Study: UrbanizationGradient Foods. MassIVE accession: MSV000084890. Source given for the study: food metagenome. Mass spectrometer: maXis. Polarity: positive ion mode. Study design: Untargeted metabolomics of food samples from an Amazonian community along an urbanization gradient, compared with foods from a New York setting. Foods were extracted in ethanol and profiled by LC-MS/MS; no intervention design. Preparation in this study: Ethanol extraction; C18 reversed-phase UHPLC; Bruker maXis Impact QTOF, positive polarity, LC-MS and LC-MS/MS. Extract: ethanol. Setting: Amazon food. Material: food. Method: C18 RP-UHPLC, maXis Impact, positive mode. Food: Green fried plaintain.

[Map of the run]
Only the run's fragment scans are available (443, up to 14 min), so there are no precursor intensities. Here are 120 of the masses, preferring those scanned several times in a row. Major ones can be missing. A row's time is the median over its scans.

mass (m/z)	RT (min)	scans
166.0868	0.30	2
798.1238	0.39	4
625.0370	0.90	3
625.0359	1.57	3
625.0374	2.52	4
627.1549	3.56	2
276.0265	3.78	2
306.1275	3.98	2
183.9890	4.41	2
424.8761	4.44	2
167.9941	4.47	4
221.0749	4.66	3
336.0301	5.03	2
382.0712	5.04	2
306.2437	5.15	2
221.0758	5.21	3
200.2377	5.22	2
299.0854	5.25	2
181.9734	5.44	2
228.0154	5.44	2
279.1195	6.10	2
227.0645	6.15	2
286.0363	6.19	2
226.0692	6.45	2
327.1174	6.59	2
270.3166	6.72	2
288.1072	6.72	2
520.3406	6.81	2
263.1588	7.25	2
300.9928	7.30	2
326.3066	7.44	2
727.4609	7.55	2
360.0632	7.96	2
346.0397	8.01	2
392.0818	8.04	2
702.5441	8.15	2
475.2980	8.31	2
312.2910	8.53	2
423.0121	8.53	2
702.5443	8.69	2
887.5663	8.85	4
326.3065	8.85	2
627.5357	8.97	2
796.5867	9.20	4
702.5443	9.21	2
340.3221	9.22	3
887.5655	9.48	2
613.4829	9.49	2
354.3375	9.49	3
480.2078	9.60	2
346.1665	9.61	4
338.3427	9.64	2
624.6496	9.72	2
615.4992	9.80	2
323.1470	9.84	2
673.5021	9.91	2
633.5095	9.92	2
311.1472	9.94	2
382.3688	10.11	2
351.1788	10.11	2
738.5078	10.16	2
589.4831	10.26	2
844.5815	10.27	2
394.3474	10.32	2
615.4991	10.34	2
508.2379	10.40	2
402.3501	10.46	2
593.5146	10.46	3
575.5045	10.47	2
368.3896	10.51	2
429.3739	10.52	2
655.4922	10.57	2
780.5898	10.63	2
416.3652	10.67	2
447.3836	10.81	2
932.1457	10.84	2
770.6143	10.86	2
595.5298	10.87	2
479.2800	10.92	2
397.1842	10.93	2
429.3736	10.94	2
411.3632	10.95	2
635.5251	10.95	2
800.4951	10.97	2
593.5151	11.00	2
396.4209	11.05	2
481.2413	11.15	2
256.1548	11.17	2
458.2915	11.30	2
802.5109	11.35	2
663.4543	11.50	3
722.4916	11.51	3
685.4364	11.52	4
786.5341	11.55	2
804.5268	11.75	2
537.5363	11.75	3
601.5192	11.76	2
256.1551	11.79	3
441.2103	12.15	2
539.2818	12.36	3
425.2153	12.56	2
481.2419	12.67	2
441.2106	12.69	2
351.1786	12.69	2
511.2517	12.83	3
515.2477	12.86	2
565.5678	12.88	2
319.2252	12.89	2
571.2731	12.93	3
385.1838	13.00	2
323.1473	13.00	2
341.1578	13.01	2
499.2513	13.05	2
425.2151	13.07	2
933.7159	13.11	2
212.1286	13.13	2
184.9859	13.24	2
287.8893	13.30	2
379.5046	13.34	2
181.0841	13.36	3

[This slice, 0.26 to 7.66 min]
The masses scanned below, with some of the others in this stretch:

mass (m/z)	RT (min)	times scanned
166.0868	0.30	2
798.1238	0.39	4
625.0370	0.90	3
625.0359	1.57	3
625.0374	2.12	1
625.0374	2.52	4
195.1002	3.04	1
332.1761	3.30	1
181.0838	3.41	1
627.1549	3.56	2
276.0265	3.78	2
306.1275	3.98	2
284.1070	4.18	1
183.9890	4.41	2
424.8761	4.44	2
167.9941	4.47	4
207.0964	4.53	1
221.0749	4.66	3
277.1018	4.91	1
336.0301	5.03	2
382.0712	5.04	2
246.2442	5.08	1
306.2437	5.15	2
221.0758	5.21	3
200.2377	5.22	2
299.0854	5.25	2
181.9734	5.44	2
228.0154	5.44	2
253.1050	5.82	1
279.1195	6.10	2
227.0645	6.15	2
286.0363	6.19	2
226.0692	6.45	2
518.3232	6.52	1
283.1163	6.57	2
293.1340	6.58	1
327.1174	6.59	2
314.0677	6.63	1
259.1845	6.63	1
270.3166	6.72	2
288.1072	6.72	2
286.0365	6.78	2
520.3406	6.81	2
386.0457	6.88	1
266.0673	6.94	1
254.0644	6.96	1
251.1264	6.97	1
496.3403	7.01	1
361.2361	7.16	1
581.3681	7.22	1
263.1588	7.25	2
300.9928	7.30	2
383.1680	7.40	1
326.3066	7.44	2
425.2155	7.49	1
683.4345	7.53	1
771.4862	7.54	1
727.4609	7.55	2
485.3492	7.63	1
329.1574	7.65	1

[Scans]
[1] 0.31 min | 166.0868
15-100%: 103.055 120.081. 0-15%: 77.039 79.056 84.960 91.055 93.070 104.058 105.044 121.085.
[M+H]+ of Phenylalanine (C9H11NO2); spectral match. NC(Cc1ccccc1)C(=O)O. (Organic acids and derivatives > Carboxylic acids and derivatives).
Fragment ions: 79.056 C6H7+ from *c1ccccc1; 91.055 C7H7+ benzyl/tropylium; 93.070 C7H9+ from *Cc1ccccc1; 103.055 C8H7+; 120.081 C8H10N+ phenylalanine immonium

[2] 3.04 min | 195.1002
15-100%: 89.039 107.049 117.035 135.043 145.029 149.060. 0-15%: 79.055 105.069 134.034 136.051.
Precursor loses C2H6O to 149.060. Low-mass fragments fit 89.039 C7H5+. Formula: undetermined. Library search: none.

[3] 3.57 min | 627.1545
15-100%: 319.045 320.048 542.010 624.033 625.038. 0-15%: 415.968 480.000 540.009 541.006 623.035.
Composition C27H31O17+; not identified further. Much of the strong signal is not assigned to this ion.

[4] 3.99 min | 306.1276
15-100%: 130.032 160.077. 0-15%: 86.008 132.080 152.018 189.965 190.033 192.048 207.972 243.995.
C15H20N3O2S+; most likely C15H19N3O2S as [M+H]+. No structure assigned. (p = 0.94).
Fragment ions: 130.032 C5H8NOS+; 152.018 C7H6NOS+; 160.077 C10H10NO+; 190.033 C10H8NOS+; 192.048 C10H10NOS+

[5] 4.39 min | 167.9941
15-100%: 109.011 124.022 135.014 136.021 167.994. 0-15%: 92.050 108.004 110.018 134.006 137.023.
Level 2: 2-Mercaptobenzothiazole | C7H5NS2 | [M+H]+ | S=c1[nH]c2ccccc2s1. Belongs to Organoheterocyclic compounds > Benzothiazoles.
Fragment ions: 92.050 C6H6N+; 109.011 C6H5S+; 110.018 C6H6S+•; 124.022 C6H6NS+; 134.006 C7H4NS+; 135.014 C7H5NS+•; 167.994 C7H6NS2+ (precursor)

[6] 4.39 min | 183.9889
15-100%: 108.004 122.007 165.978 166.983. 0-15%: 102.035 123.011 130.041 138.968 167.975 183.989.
Tentatively 2-hydroxysulfanyl-1,3-benzothiazole, OSc1nc2ccccc2s1 (C7H5NOS2, [M+H]+). (p = 0.60).
Possible structures for C7H5NOS2 [M+H]+ (probability): 2-hydroxysulfanyl-1,3-benzothiazole, OSc1nc2ccccc2s1: 0.60; not listed: 0.40
Fragment ions: 108.004 C6H4S+•; 122.007 C6H4NS+; 165.978 C7H4NS2+; 183.989 C7H6NOS2+ (precursor)

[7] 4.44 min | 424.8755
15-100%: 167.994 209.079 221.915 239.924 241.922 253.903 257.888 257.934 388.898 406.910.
Reads as inorganic or metal-containing ion. (p = 0.80)

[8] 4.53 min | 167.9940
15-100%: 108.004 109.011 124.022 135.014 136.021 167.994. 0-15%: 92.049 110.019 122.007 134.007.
[M+H]+ of C7H5NS2, probably 2-Mercaptobenzothiazole, Sc1nc2ccccc2s1. (p = 0.75). Likely class: Benzothiazoles.
Possible structures for C7H5NS2 [M+H]+ (probability): 2-Mercaptobenzothiazole, Sc1nc2ccccc2s1: 0.75; not listed: 0.25
Fragment ions: 92.049 C6H6N+; 108.004 C6H4S+•; 109.011 C6H5S+; 122.007 C6H4NS+; 124.022 C6H6NS+; 134.007 C7H4NS+; 135.014 C7H5NS+•; 167.994 C7H6NS2+ (precursor)

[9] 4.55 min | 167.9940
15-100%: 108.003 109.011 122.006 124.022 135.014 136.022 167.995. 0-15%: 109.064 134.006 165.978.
[M+H]+ of C7H5NS2. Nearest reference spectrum 2-Mercaptobenzothiazole, S=c1[nH]c2ccccc2s1; the fit is partial, so an isomer is as likely. Belongs to Organoheterocyclic compounds / Benzothiazoles.
Fragment ions: 109.011 C6H5S+; 124.022 C6H6NS+; 135.014 C7H5NS+•; 136.022 C7H6NS+; 167.995 C7H6NS2+ (precursor)

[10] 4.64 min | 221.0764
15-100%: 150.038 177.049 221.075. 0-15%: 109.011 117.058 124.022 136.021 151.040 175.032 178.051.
C11H12N2OS, seen as [M+H]+. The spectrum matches 2-(4-Morpholinyl)benzothiazole, c1ccc2sc(N3CCOCC3)nc2c1 (MSI level 2). Belongs to Benzothiazoles.
Fragment ions: 109.011 C6H5S+; 124.022 C6H6NS+; 150.038 C8H8NS+; 177.049 C9H9N2S+; 221.075 C11H13N2OS+ (precursor)

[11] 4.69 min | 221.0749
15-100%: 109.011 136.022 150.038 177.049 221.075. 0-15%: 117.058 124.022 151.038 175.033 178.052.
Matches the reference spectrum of 2-(4-Morpholinyl)benzothiazole. Formula C11H12N2OS, ion [M+H]+, structure N1(c2nc3ccccc3s2)CCOCC1. Class: Organoheterocyclic compounds > Benzothiazoles.
Fragment ions: 109.011 C6H5S+; 124.022 C6H6NS+; 136.022 C7H6NS+ from *c1nc2ccccc2s1; 150.038 C8H8NS+; 175.033 C9H7N2S+; 177.049 C9H9N2S+; 221.075 C11H13N2OS+ (precursor)

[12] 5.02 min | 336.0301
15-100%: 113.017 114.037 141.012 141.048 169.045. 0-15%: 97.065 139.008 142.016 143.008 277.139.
Formula: undetermined. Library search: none.

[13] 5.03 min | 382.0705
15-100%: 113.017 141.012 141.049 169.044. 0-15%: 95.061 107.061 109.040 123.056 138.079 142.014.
Ranked ion formulas (unconfirmed): C15H16N3O7S+ 0.62. The first would be C15H15N3O7S as [M+H]+. Under C15H16N3O7S+: peaks explained: 169.044 C7H9N2OS+, 141.049 C6H9N2S+, 141.012 C5H5N2OS+, 123.056 C6H7N2O+, 113.017 C4H5N2S+, 109.040 C5H5N2O+, 107.061 C6H7N2+, 95.061 C5H7N2+. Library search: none.

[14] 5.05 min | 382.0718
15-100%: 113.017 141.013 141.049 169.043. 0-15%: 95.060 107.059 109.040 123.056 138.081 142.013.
Low-mass fragments fit 109.040 C5H5N2O+, 95.060 C5H7N2+. Formula: undetermined. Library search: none.

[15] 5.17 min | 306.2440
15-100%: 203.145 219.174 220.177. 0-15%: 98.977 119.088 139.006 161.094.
Composition C19H32NO2+; not identified further. (p = 1.00). Likely class: Benzene and substituted derivatives.
Fragment ions: 203.145 C14H19O+; 219.174 C15H23O+

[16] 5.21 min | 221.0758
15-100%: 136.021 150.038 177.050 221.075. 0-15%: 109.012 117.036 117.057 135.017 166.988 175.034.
[M+H]+ of C11H12N2OS, probably 2-(4-Morpholinyl)benzothiazole, c1ccc2sc(N3CCOCC3)nc2c1. (p = 0.77). Likely class: Benzothiazoles. A better scan would help confirm this.
Possible structures for C11H12N2OS [M+H]+ (probability): 2-(4-Morpholinyl)benzothiazole, c1ccc2sc(N3CCOCC3)nc2c1: 0.77; not listed: 0.23
Fragment ions: 109.012 C6H5S+; 150.038 C8H8NS+; 175.034 C9H7N2S+; 177.050 C9H9N2S+; 221.075 C11H13N2OS+ (precursor)

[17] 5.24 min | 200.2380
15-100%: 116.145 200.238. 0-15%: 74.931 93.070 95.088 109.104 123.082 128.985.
Composition C13H30N+; not identified further. A better scan would help confirm this.

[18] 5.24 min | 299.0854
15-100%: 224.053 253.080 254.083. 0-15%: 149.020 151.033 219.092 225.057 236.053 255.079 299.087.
Precursor loses CH2O2 to 253.080, C2H5NO2 to 224.053. Ranked ion formulas (unconfirmed): C16H15N2O2S+ 0.83. The first would be C16H14N2O2S as [M+H]+. Under C16H15N2O2S+: assigned product ions: 253.080 C15H13N2S+, 236.053 C15H10NS+, 224.053 C14H10NS+, 219.092 C15H11N2+, 151.033 C7H7N2S+. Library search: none.

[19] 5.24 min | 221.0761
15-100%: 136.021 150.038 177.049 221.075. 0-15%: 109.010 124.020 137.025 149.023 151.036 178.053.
[M+H]+, C11H12N2OS, c1ccc2sc(N3CCOCC3)nc2c1, 2-(4-Morpholinyl)benzothiazole [level 2]. Compound class: Organoheterocyclic compounds > Benzothiazoles.
Fragment ions: 150.038 C8H8NS+; 177.049 C9H9N2S+; 221.075 C11H13N2OS+ (precursor)

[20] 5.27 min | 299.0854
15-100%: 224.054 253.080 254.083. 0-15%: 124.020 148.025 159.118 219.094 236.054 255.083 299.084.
Precursor loses CH2O2 to 253.080, C2H5NO2 to 224.054. Formula: undetermined. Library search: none.

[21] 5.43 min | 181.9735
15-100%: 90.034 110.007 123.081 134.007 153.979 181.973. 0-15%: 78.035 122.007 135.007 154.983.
Composition C7H4NOS2+; not identified further. Possibly formed in the source. (p = 0.96).
Fragment ions: 78.035 C5H4N+; 90.034 C6H4N+; 110.007 C5H4NS+; 122.007 C6H4NS+; 134.007 C7H4NS+; 153.979 C6H4NS2+; 181.973 C7H4NOS2+ (precursor)

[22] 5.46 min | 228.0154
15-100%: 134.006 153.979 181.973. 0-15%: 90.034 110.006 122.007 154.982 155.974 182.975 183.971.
Tentatively 2-ethylsulfonyl-1,3-benzothiazole, CCS(=O)(=O)c1nc2ccccc2s1 (C9H9NO2S2, [M+H]+). (p = 0.54).
Possible structures for C9H9NO2S2 [M+H]+ (probability): 2-ethylsulfonyl-1,3-benzothiazole, CCS(=O)(=O)c1nc2ccccc2s1: 0.54; not listed: 0.46
Fragment ions: 110.006 C5H4NS+; 122.007 C6H4NS+; 134.006 C7H4NS+; 153.979 C6H4NS2+; 181.973 C7H4NOS2+

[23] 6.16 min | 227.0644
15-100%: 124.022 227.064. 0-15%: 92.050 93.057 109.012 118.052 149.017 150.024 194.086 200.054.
Tentatively N-phenyl-1,3-benzothiazol-2-amine, c1ccc(Nc2nc3ccccc3s2)cc1 (C13H10N2S, [M+H]+). (p = 0.55). Likely class: Benzothiazoles.
Possible structures for C13H10N2S [M+H]+ (probability): N-phenyl-1,3-benzothiazol-2-amine, c1ccc(Nc2nc3ccccc3s2)cc1: 0.55; not listed: 0.45
Fragment ions: 92.050 C6H6N+; 93.057 C6H7N+•; 109.012 C6H5S+; 124.022 C6H6NS+; 149.017 C7H5N2S+; 194.086 C13H10N2+•; 200.054 C12H10NS+; 227.064 C13H11N2S+ (precursor)

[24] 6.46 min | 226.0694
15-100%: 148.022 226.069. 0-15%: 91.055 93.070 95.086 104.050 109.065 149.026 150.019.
C14H12NS+; most likely C14H11NS as [M+H]+. No structure assigned. (p = 1.00).
Possible structures for C14H11NS [M+H]+ (probability): 2-benzyl-1,3-benzothiazole, c1ccc(Cc2nc3ccccc3s2)cc1: 0.46; not listed: 0.54
Fragment ions: 91.055 C7H7+; 104.050 C7H6N+; 148.022 C8H6NS+; 226.069 C14H12NS+ (precursor)

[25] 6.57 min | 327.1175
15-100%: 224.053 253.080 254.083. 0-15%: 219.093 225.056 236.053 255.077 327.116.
Tentatively CCOC(=O)C(Cc1ccccc1)Nc1nc2ccccc2s1 (C18H18N2O2S, [M+H]+). (p = 0.67). Likely class: Carboxylic acids and derivatives.
Possible structures for C18H18N2O2S [M+H]+ (probability): CCOC(=O)C(Cc1ccccc1)Nc1nc2ccccc2s1: 0.67; not listed: 0.33
Fragment ions: 224.053 C14H10NS+; 253.080 C15H13N2S+; 327.116 C18H19N2O2S+ (precursor)

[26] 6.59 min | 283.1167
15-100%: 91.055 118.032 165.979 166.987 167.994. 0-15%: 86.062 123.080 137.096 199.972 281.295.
Tentative composition C14H19O6+. The call may need more than this one scan. Much of the strong signal is not assigned to this ion.

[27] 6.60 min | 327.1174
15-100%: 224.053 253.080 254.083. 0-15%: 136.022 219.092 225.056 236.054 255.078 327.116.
Tentatively CCOC(=O)C(Cc1ccccc1)Nc1nc2ccccc2s1 (C18H18N2O2S, [M+H]+). (p = 0.67). Likely class: Carboxylic acids and derivatives.
Possible structures for C18H18N2O2S [M+H]+ (probability): CCOC(=O)C(Cc1ccccc1)Nc1nc2ccccc2s1: 0.67; not listed: 0.33
Fragment ions: 219.092 C15H11N2+; 224.053 C14H10NS+; 236.054 C15H10NS+; 253.080 C15H13N2S+; 327.116 C18H19N2O2S+ (precursor)

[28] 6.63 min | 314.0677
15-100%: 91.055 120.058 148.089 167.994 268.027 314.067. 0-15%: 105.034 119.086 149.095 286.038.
Precursor loses C2H6O to 268.027. Low-mass fragments fit 91.055 C7H7+. Formula: undetermined. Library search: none.

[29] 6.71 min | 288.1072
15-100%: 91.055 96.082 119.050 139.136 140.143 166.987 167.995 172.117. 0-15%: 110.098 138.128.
Low-mass fragments fit 110.098 C7H12N+, 96.082 C6H10N+, 91.055 C7H7+. Ranked ion formulas (unconfirmed): C12H18NO7+ 0.25; C16H18NO2S+ 0.10. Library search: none.

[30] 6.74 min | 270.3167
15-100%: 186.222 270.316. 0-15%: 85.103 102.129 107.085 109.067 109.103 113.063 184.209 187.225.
Composition C18H40N+; not identified further. (p = 1.00). Likely class: Organonitrogen compounds. Possibly formed in the source.
Fragment ions: 102.129 C6H16N+; 186.222 C12H28N+; 270.316 C18H40N+ (precursor)

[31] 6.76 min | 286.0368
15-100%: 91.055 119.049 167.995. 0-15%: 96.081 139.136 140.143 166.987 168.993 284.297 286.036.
Low-mass fragments fit 96.081 C6H10N+. Formula: undetermined. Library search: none.

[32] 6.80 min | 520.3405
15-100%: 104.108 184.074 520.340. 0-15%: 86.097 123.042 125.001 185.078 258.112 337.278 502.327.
Fragments are those of a lysophosphatidylcholine. Mass fits LPC 18:2, C26H50NO7P, as [M+H]+.
Fragment ions: 104.108 C5H14NO+; 125.001 C2H6O4P+; 184.074 C5H15NO4P+; 520.340 C26H51NO7P+ (precursor)

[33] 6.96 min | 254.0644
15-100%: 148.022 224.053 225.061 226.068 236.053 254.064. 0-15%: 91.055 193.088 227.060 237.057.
C15H12NOS+; most likely C15H11NOS as [M+H]+. No structure assigned. (p = 0.88).
Possible structures for C15H11NOS [M+H]+ (probability): 2-(1,3-benzothiazol-2-yl)-2-phenylacetaldehyde, O=CC(c1ccccc1)c1nc2ccccc2s1: 0.45; 2-[(2R,3S)-3-phenyloxiran-2-yl]-1,3-benzothiazole, c1ccc(C2OC2c2nc3ccccc3s2)cc1: 0.16; 2-(2-phenyloxiran-2-yl)-1,3-benzothiazole, c1ccc(C2(c3nc4ccccc4s3)CO2)cc1: 0.10; not listed: 0.29
Fragment ions: 91.055 C7H7+; 148.022 C8H6NS+; 224.053 C14H10NS+; 225.061 C14H11NS+•; 254.064 C15H12NOS+ (precursor)

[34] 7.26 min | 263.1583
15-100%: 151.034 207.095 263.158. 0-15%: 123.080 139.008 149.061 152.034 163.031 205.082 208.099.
Tentatively N,N-dibutyl-1,3-benzothiazol-2-amine, CCCCN(CCCC)c1nc2ccccc2s1 (C15H22N2S, [M+H]+). (p = 0.51). Likely class: Benzothiazoles.
Possible structures for C15H22N2S [M+H]+ (probability): N,N-dibutyl-1,3-benzothiazol-2-amine, CCCCN(CCCC)c1nc2ccccc2s1: 0.51; N,N-bis(2-methylpropyl)-1,3-benzothiazol-2-amine, CC(C)CN(CC(C)C)c1nc2ccccc2s1: 0.04; not listed: 0.45
Fragment ions: 151.034 C7H7N2S+; 207.095 C11H15N2S+; 263.158 C15H23N2S+ (precursor)

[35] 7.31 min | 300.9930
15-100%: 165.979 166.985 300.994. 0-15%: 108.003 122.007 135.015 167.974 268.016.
C14H9N2S3+; most likely C14H8N2S3 as [M+H]+. No structure assigned. (p = 0.96).
Possible structures for C14H8N2S3 [M+H]+ (probability): 2-(1,3-benzothiazol-2-ylsulfanyl)-1,3-benzothiazole, c1ccc2sc(Sc3nc4ccccc4s3)nc2c1: 0.35; 1-isothiocyanato-4-(4-isothiocyanatophenyl)sulfanylbenzene, S=C=Nc1ccc(Sc2ccc(N=C=S)cc2)cc1: 0.06; not listed: 0.59
Fragment ions: 165.979 C7H4NS2+; 300.994 C14H9N2S3+ (precursor)

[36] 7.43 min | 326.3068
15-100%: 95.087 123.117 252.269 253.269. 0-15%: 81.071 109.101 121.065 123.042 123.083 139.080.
Tentative composition C20H40NO2+. The call may need more than this one scan. (p = 0.60).
Fragment ions: 81.071 C6H9+; 95.087 C7H11+; 121.065 C8H9O+; 123.117 C9H15+; 252.269 C17H34N+

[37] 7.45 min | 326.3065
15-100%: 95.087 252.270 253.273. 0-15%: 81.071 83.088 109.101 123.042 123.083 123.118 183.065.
Ranked ion formulas (unconfirmed): C20H40NO2+ 0.66. The first would be C20H39NO2 as [M+H]+. Under C20H40NO2+: assigned ions: 252.270 C17H34N+, 123.118 C9H15+, 109.101 C8H13+, 95.087 C7H11+, 81.071 C6H9+. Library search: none.

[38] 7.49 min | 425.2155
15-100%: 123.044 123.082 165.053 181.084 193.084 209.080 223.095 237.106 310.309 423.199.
Tentative composition C20H34NaO8+. The call may need more than this one scan. (p = 0.67).
Fragment ions: 165.053 C7H10NaO3+; 181.084 C8H14NaO3+; 193.084 C9H14NaO3+; 223.095 C10H16NaO4+

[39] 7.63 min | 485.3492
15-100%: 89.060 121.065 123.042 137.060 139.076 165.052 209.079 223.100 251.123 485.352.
Tentative composition C27H49O7+. The call may need more than this one scan.

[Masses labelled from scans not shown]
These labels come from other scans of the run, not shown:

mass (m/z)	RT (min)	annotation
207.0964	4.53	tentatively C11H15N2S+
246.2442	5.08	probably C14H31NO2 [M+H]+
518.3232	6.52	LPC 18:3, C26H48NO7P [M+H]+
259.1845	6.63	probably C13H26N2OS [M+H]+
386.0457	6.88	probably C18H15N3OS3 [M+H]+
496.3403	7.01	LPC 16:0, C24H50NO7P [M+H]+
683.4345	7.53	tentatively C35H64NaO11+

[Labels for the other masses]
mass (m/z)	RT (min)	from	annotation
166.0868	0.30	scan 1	putatively Phenylalanine, C9H11NO2 [M+H]+
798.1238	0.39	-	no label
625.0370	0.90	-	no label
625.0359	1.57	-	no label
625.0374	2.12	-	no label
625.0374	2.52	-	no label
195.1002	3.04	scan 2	no label
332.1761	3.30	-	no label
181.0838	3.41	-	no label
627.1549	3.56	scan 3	probably C27H31O17+ (the spectrum may be mixed)
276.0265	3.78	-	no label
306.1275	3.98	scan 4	probably C15H19N3O2S [M+H]+
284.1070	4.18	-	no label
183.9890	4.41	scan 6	tentatively 2-hydroxysulfanyl-1,3-benzothiazole, C7H5NOS2 [M+H]+, usually a lab contaminant
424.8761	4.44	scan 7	probably an inorganic or metal-containing ion
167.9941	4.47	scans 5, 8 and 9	putatively 2-Mercaptobenzothiazole, C7H5NS2 [M+H]+, usually a lab contaminant
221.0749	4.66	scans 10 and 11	putatively 2-(4-Morpholinyl)benzothiazole, C11H12N2OS [M+H]+, usually a lab contaminant
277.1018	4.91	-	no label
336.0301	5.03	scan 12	no label
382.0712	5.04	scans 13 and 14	no label
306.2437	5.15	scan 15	C19H32NO2+
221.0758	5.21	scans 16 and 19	likely 2-(4-Morpholinyl)benzothiazole, C11H12N2OS [M+H]+, usually a lab contaminant
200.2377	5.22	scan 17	probably C13H30N+
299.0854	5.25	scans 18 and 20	no label
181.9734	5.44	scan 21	C7H4NOS2+
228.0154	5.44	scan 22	tentatively 2-ethylsulfonyl-1,3-benzothiazole, C9H9NO2S2 [M+H]+
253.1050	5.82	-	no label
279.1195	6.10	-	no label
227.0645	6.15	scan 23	tentatively N-phenyl-1,3-benzothiazol-2-amine, C13H10N2S [M+H]+, usually a lab contaminant
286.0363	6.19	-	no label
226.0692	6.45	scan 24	probably C14H11NS [M+H]+
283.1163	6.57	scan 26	tentatively C14H19O6+ (the spectrum may be mixed)
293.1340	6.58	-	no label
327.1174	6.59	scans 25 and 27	tentatively CCOC(=O)C(Cc1ccccc1)Nc1nc2ccccc2s1, C18H18N2O2S [M+H]+
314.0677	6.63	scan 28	no label
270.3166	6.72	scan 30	C18H40N+
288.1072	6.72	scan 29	no label
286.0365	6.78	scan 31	no label
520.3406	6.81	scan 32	LPC 18:2, C26H50NO7P [M+H]+
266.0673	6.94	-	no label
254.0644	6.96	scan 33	probably C15H11NOS [M+H]+
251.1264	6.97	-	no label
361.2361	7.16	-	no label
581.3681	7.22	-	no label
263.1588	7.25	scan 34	tentatively N,N-dibutyl-1,3-benzothiazol-2-amine, C15H22N2S [M+H]+, usually a lab contaminant
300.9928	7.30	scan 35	probably C14H8N2S3 [M+H]+
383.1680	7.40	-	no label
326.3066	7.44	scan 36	tentatively C20H40NO2+
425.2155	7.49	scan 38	tentatively C20H34NaO8+
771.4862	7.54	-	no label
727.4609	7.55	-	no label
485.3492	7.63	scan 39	tentatively C27H49O7+
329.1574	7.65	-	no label